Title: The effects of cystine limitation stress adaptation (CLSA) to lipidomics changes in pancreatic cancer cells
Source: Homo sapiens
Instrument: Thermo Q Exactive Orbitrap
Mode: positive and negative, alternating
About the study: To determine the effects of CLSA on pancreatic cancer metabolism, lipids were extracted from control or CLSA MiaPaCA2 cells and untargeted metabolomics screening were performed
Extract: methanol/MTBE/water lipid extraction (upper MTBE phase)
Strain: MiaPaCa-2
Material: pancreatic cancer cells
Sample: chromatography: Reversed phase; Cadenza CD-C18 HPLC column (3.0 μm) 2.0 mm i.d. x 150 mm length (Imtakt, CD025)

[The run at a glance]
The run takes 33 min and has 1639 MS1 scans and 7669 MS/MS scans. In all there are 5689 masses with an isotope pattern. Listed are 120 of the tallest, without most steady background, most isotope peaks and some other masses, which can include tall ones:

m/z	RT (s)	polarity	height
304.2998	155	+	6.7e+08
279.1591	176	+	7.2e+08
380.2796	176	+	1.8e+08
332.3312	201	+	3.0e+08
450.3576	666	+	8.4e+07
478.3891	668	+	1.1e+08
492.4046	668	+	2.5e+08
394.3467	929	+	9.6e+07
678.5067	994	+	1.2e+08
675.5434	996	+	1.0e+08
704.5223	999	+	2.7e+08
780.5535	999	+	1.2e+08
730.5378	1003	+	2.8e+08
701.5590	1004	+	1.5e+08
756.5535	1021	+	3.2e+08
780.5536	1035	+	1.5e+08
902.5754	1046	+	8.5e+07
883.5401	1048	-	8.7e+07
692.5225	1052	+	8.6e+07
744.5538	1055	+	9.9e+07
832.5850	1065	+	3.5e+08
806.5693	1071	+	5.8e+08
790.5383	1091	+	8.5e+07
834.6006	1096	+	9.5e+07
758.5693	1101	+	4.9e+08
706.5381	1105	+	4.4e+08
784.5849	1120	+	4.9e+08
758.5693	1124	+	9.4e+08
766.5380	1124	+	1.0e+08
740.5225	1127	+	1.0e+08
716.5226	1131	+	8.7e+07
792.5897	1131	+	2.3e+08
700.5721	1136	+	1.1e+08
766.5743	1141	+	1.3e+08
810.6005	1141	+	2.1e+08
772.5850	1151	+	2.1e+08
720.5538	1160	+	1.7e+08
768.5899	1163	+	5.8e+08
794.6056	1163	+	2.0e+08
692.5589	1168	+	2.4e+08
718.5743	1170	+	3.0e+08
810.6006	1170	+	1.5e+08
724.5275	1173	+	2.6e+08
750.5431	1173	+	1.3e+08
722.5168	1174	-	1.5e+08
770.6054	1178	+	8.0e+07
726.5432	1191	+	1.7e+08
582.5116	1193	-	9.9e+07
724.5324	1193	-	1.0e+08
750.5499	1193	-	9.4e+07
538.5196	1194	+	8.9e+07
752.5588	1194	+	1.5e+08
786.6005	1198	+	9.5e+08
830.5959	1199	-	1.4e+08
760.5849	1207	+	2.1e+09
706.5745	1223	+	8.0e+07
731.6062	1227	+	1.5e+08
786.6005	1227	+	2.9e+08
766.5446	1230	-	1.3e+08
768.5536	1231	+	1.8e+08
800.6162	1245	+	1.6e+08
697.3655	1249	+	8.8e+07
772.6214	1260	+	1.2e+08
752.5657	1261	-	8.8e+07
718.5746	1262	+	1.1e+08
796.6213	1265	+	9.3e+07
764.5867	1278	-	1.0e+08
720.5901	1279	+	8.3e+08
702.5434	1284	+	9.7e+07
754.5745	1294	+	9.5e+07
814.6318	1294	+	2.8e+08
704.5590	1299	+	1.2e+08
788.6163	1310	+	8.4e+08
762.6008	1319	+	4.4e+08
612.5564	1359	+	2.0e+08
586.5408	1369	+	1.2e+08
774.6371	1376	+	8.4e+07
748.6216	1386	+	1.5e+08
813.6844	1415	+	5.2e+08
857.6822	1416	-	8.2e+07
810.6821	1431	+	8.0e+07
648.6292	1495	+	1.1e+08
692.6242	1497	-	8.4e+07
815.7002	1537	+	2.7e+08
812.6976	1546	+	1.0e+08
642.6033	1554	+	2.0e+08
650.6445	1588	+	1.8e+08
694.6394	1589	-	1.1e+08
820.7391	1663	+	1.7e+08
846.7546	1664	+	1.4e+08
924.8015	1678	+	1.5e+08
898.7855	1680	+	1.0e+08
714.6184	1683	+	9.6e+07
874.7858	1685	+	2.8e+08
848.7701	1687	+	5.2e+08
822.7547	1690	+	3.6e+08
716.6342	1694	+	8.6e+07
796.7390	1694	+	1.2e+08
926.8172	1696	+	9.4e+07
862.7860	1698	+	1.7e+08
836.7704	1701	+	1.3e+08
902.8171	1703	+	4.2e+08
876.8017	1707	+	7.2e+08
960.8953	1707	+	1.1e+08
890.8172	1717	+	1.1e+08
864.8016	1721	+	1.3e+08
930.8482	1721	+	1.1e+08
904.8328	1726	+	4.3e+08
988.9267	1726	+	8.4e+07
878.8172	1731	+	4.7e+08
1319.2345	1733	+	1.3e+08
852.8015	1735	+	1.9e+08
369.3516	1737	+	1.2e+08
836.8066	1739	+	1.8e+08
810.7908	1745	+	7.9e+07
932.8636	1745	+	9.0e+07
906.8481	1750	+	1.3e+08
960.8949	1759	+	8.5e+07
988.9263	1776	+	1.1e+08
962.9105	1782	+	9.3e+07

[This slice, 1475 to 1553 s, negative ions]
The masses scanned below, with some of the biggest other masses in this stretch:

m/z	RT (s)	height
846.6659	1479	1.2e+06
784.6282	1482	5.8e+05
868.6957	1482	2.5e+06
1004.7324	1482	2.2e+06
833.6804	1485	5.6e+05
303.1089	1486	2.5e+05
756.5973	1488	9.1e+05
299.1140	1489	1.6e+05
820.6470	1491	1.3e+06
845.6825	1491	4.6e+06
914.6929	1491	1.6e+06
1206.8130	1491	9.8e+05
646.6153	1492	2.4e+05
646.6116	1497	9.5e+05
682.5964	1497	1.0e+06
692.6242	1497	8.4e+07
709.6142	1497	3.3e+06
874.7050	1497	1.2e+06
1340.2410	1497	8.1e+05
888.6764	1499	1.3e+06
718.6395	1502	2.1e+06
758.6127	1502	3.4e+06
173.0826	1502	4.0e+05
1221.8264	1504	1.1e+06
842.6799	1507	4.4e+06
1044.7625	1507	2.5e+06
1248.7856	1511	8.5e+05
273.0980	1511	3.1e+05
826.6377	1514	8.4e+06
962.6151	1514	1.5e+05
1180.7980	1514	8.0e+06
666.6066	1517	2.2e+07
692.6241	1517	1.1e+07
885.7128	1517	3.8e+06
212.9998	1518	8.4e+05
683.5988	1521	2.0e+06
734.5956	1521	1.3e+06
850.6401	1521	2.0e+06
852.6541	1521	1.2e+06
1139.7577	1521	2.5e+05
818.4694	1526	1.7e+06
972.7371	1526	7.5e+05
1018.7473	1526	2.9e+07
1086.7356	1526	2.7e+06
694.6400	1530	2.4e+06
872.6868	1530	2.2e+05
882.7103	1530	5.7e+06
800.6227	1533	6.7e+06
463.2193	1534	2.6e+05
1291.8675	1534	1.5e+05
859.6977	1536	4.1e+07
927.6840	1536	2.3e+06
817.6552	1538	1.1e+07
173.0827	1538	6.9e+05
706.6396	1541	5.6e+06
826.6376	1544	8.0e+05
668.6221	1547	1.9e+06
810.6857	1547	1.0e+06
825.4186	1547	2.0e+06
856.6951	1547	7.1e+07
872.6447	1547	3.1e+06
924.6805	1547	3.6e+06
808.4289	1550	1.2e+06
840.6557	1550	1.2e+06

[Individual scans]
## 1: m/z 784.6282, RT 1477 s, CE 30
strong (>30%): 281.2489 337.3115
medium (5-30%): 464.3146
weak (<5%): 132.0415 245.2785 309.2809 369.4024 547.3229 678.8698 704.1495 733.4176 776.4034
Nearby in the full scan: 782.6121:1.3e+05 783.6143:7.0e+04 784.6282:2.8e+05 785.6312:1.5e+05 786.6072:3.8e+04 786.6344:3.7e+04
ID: C45H87NO7P-; most likely C45H88NO7P as [M-H]-. No structure assigned. Likely class: Glycerophospholipids.
Peaks: 281.2489 = C18H33O2-; 309.2809 = C20H37O2-; 337.3115 = C22H41O2-; 464.3146 = C23H47NO6P-

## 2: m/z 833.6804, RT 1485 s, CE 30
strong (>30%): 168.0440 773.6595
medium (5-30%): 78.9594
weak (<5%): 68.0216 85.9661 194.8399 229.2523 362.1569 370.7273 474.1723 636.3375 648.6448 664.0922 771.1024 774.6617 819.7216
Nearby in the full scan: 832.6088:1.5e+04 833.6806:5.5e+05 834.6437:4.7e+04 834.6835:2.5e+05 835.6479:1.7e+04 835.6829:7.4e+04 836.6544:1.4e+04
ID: sphingomyelin; SM 40:0;O2; C45H93N2O6P; [M+HCOO]-. Sum composition; the individual chains are not resolved.
Peaks: 78.9594 = O3P-; 168.0440 = C4H11NO4P-

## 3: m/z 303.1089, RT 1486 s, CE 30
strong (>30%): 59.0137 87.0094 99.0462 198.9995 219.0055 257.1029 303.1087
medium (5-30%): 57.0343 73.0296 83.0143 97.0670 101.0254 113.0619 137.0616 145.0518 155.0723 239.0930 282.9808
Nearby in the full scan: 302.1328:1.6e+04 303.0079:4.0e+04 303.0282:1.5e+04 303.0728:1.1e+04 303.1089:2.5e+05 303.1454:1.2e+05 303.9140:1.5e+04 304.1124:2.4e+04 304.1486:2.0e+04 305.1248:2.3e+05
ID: Composition C13H19O8-; not identified further.
Peaks: 57.0343 = C3H5O-; 59.0137 = C2H3O2-; 73.0296 = C3H5O2-; 83.0143 = C4H3O2-; 87.0094 = C3H3O3-; 99.0462 = C5H7O2-; 101.0254 = C4H5O3-; 137.0616 = C8H9O2-; 155.0723 = C8H11O3-; 239.0930 = C12H15O5-; 257.1029 = C12H17O6-; 303.1087 = precursor

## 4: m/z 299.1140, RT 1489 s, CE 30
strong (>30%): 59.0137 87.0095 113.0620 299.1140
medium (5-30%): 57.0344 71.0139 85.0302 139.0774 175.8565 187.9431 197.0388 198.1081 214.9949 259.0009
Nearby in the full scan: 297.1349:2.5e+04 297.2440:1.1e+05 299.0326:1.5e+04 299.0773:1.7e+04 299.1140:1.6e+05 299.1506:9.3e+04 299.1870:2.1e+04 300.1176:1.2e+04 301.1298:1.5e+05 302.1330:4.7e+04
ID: Composition C14H19O7-; not identified further.
Peaks: 57.0344 = C3H5O-; 59.0137 = C2H3O2-; 71.0139 = C3H3O2-; 85.0302 = C4H5O2-; 87.0095 = C3H3O3-; 139.0774 = C8H11O2-; 299.1140 = precursor

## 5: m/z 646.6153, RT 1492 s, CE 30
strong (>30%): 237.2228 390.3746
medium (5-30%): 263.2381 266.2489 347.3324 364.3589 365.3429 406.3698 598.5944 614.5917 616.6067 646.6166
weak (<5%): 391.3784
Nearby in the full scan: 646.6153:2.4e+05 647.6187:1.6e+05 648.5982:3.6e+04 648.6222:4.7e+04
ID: C42H80NO3-; most likely C42H81NO3 as [M-H]-. No structure assigned. Likely class: Sphingolipids.
Peaks: 237.2228 = C16H29O-; 263.2381 = C18H31O-; 266.2489 = C17H32NO-; 347.3324 = C24H43O-; 364.3589 = C24H46NO-; 365.3429 = C24H45O2-; 390.3746 = C26H48NO-; 406.3698 = C26H48NO2-; 598.5944 = C41H76NO-; 614.5917 = C41H76NO2-; 616.6067 = C41H78NO2-; 646.6166 = precursor

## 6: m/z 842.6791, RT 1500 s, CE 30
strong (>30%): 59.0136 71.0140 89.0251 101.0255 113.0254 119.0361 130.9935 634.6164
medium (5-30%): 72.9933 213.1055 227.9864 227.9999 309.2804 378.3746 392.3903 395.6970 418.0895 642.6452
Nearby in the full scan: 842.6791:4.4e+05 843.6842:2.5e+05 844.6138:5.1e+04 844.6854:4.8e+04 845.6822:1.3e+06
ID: C48H92NO10-; most likely C47H91NO8 as [M+HCOO]-. No structure assigned.
Peaks: 59.0136 = C2H3O2-; 71.0140 = C3H3O2-; 72.9933 = C2HO3-; 89.0251 = C3H5O3-; 101.0255 = C4H5O3-; 113.0254 = C5H5O3-; 119.0361 = C4H7O4-; 227.9999 = C4H6NO10-; 309.2804 = C20H37O2-; 378.3746 = C25H48NO-; 392.3903 = C26H50NO-; 634.6164 = C41H80NO3-

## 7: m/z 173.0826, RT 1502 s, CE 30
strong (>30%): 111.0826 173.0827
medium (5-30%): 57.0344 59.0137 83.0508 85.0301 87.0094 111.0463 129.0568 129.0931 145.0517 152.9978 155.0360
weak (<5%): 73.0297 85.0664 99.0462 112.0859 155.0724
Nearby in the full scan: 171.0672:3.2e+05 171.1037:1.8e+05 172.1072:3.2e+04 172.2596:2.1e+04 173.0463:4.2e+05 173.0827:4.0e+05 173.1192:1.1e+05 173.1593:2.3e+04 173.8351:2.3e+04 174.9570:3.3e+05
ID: C8H13O4-; most likely C8H14O4 as [M-H]-. No structure assigned.
Peaks: 57.0344 = C3H5O-; 59.0137 = C2H3O2-; 73.0297 = C3H5O2-; 83.0508 = C5H7O-; 85.0301 = C4H5O2-; 85.0664 = C5H9O-; 87.0094 = C3H3O3-; 111.0826 = C7H11O-; 129.0931 = C7H13O2-; 145.0517 = C6H9O4-; 155.0724 = C8H11O3-; 173.0827 = precursor

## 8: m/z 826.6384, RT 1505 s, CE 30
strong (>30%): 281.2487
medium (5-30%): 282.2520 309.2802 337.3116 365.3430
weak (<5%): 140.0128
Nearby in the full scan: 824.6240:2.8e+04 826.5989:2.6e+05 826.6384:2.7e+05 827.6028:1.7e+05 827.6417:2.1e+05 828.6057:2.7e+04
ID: phosphatidylethanolamine; PE 42:2; C47H90NO8P; [M-H]-. Sum composition; the individual chains are not resolved.
Peaks: 281.2487 = C18H33O2-; 309.2802 = C20H37O2-; 337.3116 = C22H41O2-; 365.3430 = C24H45O2-

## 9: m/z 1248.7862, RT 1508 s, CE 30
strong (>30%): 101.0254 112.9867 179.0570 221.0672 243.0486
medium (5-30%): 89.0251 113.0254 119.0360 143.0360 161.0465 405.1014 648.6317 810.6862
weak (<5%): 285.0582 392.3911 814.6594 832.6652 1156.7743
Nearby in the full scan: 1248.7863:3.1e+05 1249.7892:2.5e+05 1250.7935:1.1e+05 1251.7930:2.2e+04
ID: Composition C62H115NNaO22-; not identified further. This ion alone may not settle the call.
Peaks: 89.0251 = C3H5O3-; 101.0254 = C4H5O3-; 112.9867 = C2H2NaO4-; 113.0254 = C5H5O3-; 119.0360 = C4H7O4-; 143.0360 = C6H7O4-; 161.0465 = C6H9O5-; 179.0570 = C6H11O6-; 221.0672 = C8H13O7-; 243.0486 = C8H12NaO7-; 392.3911 = C26H50NO-; 405.1014 = C14H22NaO12-; 810.6862 = C48H92NO8-

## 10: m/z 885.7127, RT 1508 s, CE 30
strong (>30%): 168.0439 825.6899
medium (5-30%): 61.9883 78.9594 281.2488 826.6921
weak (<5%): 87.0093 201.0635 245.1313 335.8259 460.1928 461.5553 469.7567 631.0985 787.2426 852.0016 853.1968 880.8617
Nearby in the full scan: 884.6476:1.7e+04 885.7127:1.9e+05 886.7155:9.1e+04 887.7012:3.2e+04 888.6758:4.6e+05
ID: Lipid SM 44:2;O2 (C49H97N2O6P, [M+HCOO]-); chains and positions are not fixed.
Peaks: 78.9594 = O3P-; 168.0439 = C4H11NO4P-; 281.2488 = C18H33O2-; 825.6899 = C48H94N2O6P-

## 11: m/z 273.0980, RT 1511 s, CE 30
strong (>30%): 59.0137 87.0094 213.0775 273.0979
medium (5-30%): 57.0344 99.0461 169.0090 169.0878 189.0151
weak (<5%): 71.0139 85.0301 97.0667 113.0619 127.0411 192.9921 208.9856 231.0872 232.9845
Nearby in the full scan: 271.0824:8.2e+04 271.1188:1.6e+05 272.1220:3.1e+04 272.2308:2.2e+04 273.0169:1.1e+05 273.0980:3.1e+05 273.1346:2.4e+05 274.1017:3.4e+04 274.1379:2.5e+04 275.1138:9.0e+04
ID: Composition C12H17O7-; not identified further.
Peaks: 57.0344 = C3H5O-; 59.0137 = C2H3O2-; 85.0301 = C4H5O2-; 87.0094 = C3H3O3-; 97.0667 = C6H9O-; 99.0461 = C5H7O2-; 127.0411 = C6H7O3-; 169.0878 = C9H13O3-; 213.0775 = C10H13O5-; 231.0872 = C10H15O6-; 273.0979 = precursor

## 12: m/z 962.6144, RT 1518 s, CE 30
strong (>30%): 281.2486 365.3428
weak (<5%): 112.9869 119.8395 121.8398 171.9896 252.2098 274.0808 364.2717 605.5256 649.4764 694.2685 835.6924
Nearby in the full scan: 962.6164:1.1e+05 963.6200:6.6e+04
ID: Tentative composition C53H89NO12P-.
Peaks: 281.2486 = C18H33O2-; 364.2717 = C18H38NO6-; 365.3428 = C24H45O2-; 649.4764 = C42H66O3P-

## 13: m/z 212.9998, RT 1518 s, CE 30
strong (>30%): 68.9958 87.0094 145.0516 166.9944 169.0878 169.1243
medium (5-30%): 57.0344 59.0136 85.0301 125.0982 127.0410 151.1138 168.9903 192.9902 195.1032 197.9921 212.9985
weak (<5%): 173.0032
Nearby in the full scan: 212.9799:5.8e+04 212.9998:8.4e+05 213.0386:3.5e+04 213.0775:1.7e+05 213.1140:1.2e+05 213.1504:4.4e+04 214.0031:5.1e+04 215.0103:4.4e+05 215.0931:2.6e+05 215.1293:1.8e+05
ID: Tentative composition C4H3F6O3-.

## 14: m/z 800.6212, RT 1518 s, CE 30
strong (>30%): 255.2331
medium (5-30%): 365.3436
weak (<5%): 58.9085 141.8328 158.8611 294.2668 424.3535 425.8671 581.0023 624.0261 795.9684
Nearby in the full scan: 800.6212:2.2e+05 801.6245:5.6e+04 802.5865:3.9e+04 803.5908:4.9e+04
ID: C45H87NO8P-; most likely C45H88NO8P as [M-H]-. No structure assigned. Likely class: Glycerophospholipids. This scan alone may not settle the call.
Peaks: 255.2331 = C16H31O2-; 365.3436 = C24H45O2-

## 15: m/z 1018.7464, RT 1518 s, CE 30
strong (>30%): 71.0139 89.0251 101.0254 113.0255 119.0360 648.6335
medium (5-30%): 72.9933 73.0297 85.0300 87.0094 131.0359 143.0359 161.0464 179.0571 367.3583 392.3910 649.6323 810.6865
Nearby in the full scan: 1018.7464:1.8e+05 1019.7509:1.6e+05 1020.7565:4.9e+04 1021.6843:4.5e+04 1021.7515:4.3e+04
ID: C55H104NO15-; most likely C54H103NO13 as [M+HCOO]-. No structure assigned. Likely class: Sphingolipids. This scan alone may not settle the call.
Peaks: 71.0139 = C3H3O2-; 72.9933 = C2HO3-; 73.0297 = C3H5O2-; 85.0300 = C4H5O2-; 87.0094 = C3H3O3-; 89.0251 = C3H5O3-; 101.0254 = C4H5O3-; 113.0255 = C5H5O3-; 119.0360 = C4H7O4-; 131.0359 = C5H7O4-; 143.0359 = C6H7O4-; 161.0464 = C6H9O5-; 179.0571 = C6H11O6-; 367.3583 = C24H47O2-; 392.3910 = C26H50NO-; 648.6335 = C42H82NO3-; 810.6865 = C48H92NO8-

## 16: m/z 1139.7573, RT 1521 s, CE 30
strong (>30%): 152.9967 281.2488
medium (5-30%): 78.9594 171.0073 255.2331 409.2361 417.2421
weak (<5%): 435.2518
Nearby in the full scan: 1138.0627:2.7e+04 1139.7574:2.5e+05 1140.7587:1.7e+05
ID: Tentative composition C59H113O16P2-.
Peaks: 78.9594 = O3P-; 152.9967 = C3H6O5P-; 171.0073 = C3H8O6P-; 255.2331 = C16H31O2-; 281.2488 = C18H33O2-; 409.2361 = C19H38O7P-
Possible structures for C59H114O16P2 [M-H]- (probability): CCCCCCCCC=CCCCCCCCC(=O)OC(COC(=O)CCCCCCCCCCCCCCC)COP(=O)(O)OCC(O)COP(=O)(O)OCC(O)COC(=O)CCCCCCCCCCCCCCC: 0.15; CCCCCCCCC=CCCCCCCCC(=O)OCC(COP(=O)(O)OCC(O)COP(=O)(O)OCC(O)COC(=O)CCCCCCCCCCCCCCC)OC(=O)CCCCCCCCCCCCCCC: 0.05; none of these: 0.80

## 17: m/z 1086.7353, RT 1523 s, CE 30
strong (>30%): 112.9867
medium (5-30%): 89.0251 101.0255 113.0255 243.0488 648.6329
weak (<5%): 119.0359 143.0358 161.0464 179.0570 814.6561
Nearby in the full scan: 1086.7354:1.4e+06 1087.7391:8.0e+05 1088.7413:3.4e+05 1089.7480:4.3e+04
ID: Appears at about the same time as scan 15, and together they fit one molecule, C54H103NO13, as [M+HCOO]- there and [M+HCOO+HCOONa]- here. That would make the ion C56H105NNaO17-.
Peaks: 89.0251 = C3H5O3-; 101.0255 = C4H5O3-; 112.9867 = C2H2NaO4-; 179.0570 = C6H11O6-; 243.0488 = C8H12NaO7-; 648.6329 = C42H82NO3-

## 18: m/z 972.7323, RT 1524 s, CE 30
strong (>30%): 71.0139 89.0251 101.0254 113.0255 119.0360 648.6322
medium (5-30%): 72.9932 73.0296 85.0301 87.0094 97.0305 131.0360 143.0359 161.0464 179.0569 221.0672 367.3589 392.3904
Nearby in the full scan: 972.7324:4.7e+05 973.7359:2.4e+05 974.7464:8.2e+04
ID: C54H102NO13-; most likely C54H103NO13 as [M-H]-. No structure assigned. Likely class: Sphingolipids.
Peaks: 71.0139 = C3H3O2-; 72.9932 = C2HO3-; 73.0296 = C3H5O2-; 85.0301 = C4H5O2-; 87.0094 = C3H3O3-; 89.0251 = C3H5O3-; 97.0305 = C5H5O2-; 101.0254 = C4H5O3-; 113.0255 = C5H5O3-; 119.0360 = C4H7O4-; 131.0360 = C5H7O4-; 143.0359 = C6H7O4-; 161.0464 = C6H9O5-; 179.0569 = C6H11O6-; 221.0672 = C8H13O7-; 367.3589 = C24H47O2-; 392.3904 = C26H50NO-; 648.6322 = C42H82NO3-

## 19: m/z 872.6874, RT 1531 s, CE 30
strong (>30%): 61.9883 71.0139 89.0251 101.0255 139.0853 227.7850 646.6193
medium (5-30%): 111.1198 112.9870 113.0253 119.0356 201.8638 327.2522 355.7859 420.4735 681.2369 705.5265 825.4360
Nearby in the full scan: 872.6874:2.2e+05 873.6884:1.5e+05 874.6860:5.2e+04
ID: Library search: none. No formula scored well. Small ions: 113.0253 C5H5O3-, 89.0251 C3H5O3-, 71.0139 C3H3O2-. Possible markers: 113.0253 (hexuronic acid or hexose fragment), 89.0251 (lactate).

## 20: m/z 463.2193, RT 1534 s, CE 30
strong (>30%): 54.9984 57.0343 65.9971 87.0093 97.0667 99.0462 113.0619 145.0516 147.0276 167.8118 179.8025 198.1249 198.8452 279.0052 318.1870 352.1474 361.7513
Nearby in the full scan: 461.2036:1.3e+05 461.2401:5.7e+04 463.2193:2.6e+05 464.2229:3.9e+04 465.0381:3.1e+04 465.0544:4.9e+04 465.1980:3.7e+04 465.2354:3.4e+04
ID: Tentative composition C21H35O11-.

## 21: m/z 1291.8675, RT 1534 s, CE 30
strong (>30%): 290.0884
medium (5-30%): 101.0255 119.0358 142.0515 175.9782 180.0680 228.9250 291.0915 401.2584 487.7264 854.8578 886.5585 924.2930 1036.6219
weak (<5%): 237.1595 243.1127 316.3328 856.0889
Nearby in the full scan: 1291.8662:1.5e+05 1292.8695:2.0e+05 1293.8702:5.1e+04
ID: C67H123N2O21-; most likely C67H124N2O21 as [M-H]-. No structure assigned. This scan alone may not settle the call.
Peaks: 101.0255 = C4H5O3-; 119.0358 = C4H7O4-; 142.0515 = C6H8NO3-; 290.0884 = C11H16NO8-; 401.2584 = C27H33N2O-; 886.5585 = C46H80NO15-
Possible structures for C67H124N2O21 [M-H]- (probability): GM3 d18:1/26:0, CCCCCCCCCCCCCC=CC(O)C(COC1OC(CO)C(OC2OC(CO)C(O)C(OC3(C(=O)O)CC(O)C(NC(C)=O)C(C(O)C(O)CO)O3)C2O)C(O)C1O)NC(=O)CCCCCCCCCCCCCCCCCCCCCCCCC: 0.12; GM3 d20:1/24:0, CCCCCCCCCCCCCCCC=CC(O)C(COC1OC(CO)C(OC2OC(CO)C(O)C(OC3(C(=O)O)CC(O)C(NC(C)=O)C(C(O)C(O)CO)O3)C2O)C(O)C1O)NC(=O)CCCCCCCCCCCCCCCCCCCCCCC: 0.10; GM3 d18:0/26:1, CCCCCCCCC=CCCCCCCCCCCCCCCCC(=O)NC(COC1OC(CO)C(OC2OC(CO)C(O)C(OC3(C(=O)O)CC(O)C(NC(C)=O)C(C(O)C(O)CO)O3)C2O)C(O)C1O)C(O)CCCCCCCCCCCCCCC: 0.10; GM3 d20:0/24:1, CCCCCCCCC=CCCCCCCCCCCCCCC(=O)NC(COC1OC(CO)C(OC2OC(CO)C(O)C(OC3(C(=O)O)CC(O)C(NC(C)=O)C(C(O)C(O)CO)O3)C2O)C(O)C1O)C(O)CCCCCCCCCCCCCCCCC: 0.05; none of these: 0.63

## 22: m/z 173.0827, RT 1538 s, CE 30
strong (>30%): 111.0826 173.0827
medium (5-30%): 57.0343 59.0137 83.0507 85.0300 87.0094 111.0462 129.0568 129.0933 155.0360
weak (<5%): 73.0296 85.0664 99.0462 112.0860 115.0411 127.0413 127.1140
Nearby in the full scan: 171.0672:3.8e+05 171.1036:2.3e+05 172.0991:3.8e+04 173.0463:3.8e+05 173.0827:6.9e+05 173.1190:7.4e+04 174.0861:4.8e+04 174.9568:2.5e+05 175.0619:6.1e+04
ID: C8H13O4-; most likely C8H14O4 as [M-H]-. No structure assigned.
Peaks: 57.0343 = C3H5O-; 59.0137 = C2H3O2-; 73.0296 = C3H5O2-; 83.0507 = C5H7O-; 85.0300 = C4H5O2-; 85.0664 = C5H9O-; 87.0094 = C3H3O3-; 99.0462 = C5H7O2-; 111.0462 = C6H7O2-; 111.0826 = C7H11O-; 115.0411 = C5H7O3-; 129.0568 = C6H9O3-; 173.0827 = precursor

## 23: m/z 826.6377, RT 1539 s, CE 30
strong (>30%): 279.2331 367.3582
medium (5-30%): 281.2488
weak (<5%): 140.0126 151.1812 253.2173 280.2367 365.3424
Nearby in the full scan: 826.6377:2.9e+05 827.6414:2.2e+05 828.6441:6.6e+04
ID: Fragments are those of a phosphatidylethanolamine. Mass fits PE 18:2_24:0, C47H90NO8P, as [M-H]-.
Peaks: 279.2331 = C18H31O2-; 281.2488 = C18H33O2-; 367.3582 = C24H47O2-

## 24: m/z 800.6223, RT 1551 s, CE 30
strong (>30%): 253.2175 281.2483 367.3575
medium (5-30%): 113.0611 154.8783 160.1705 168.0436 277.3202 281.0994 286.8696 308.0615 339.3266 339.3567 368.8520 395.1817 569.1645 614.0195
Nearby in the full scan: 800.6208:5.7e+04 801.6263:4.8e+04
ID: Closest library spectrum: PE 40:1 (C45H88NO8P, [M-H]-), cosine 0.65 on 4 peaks; too weak to name it. No formula scored well. Small ions: 160.1705 C9H22NO-, 113.0611 C6H9O2-.

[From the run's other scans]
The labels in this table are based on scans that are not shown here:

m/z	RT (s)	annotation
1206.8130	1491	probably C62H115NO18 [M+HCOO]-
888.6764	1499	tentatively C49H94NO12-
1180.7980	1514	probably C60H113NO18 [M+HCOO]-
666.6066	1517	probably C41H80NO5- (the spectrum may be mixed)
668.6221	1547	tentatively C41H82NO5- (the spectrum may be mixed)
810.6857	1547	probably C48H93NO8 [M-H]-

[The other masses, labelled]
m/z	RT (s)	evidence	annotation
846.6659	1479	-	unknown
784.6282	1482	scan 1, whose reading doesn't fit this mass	unknown
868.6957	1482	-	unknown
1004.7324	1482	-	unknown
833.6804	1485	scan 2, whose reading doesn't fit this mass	unknown
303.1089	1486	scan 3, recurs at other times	C13H19O8- (perhaps background, or a peak's tail)
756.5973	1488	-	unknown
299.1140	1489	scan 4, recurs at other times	C14H19O7- (perhaps background, or a peak's tail)
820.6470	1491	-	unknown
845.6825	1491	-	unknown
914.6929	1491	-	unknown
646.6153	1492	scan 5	probably C42H81NO3 [M-H]-
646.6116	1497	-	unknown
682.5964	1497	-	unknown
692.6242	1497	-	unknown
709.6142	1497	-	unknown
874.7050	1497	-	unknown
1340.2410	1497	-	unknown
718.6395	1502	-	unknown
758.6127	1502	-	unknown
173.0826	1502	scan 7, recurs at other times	probably C8H14O4 [M-H]- (perhaps background, or a peak's tail)
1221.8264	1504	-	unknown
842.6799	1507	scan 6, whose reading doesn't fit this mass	unknown
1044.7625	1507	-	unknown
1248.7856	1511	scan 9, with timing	probably [M+HCOO+HCOONa]- of the molecule that gives 1180.7980 (C60H113NO18)
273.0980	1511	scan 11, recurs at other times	C12H17O7- (perhaps background, or a peak's tail)
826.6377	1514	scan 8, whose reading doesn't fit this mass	unknown
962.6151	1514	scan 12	tentatively C53H89NO12P-
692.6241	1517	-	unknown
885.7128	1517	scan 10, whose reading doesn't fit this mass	unknown
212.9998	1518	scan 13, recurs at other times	tentatively C4H3F6O3- (perhaps background, or a peak's tail)
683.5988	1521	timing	probably [M+NO3]- of the molecule that gives 666.6066 (C40H79NO3)
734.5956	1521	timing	probably [M+HCOO+HCOONa]- of the molecule that gives 666.6066 (C40H79NO3)
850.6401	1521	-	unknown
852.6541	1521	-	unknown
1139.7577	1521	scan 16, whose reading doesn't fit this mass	unknown
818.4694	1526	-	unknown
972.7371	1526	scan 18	probably C54H103NO13 [M-H]-
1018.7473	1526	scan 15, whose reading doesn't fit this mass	unknown
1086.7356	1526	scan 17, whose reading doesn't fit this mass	unknown
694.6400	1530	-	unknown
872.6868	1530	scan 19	unknown
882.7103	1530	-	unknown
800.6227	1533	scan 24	unknown
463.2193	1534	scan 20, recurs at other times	tentatively C21H35O11- (perhaps background, or a peak's tail)
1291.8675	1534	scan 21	probably C67H124N2O21 [M-H]-
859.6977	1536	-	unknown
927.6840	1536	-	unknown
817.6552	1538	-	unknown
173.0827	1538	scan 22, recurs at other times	probably C8H14O4 [M-H]- (perhaps background, or a peak's tail)
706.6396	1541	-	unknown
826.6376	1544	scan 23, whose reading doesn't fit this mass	unknown
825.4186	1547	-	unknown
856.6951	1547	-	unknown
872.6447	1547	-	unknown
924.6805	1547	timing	probably [M+CF3COO]- of the molecule that gives 810.6857 (C48H93NO8)
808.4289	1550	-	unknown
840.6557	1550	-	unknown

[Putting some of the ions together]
- At 1514 s, 2 masses probably come from one molecule, C60H113NO18: 1180.7980 [M+HCOO]- and 1248.7856 [M+HCOO+HCOONa]-.
- At 1517 s, 3 masses probably come from one molecule, C40H79NO3: 666.6066 [M+HCOO]-, 683.5988 [M+NO3]- and 734.5956 [M+HCOO+HCOONa]-.
- At 1547 s, 2 masses probably come from one molecule, C48H93NO8: 810.6857 [M-H]- and 924.6805 [M+CF3COO]-.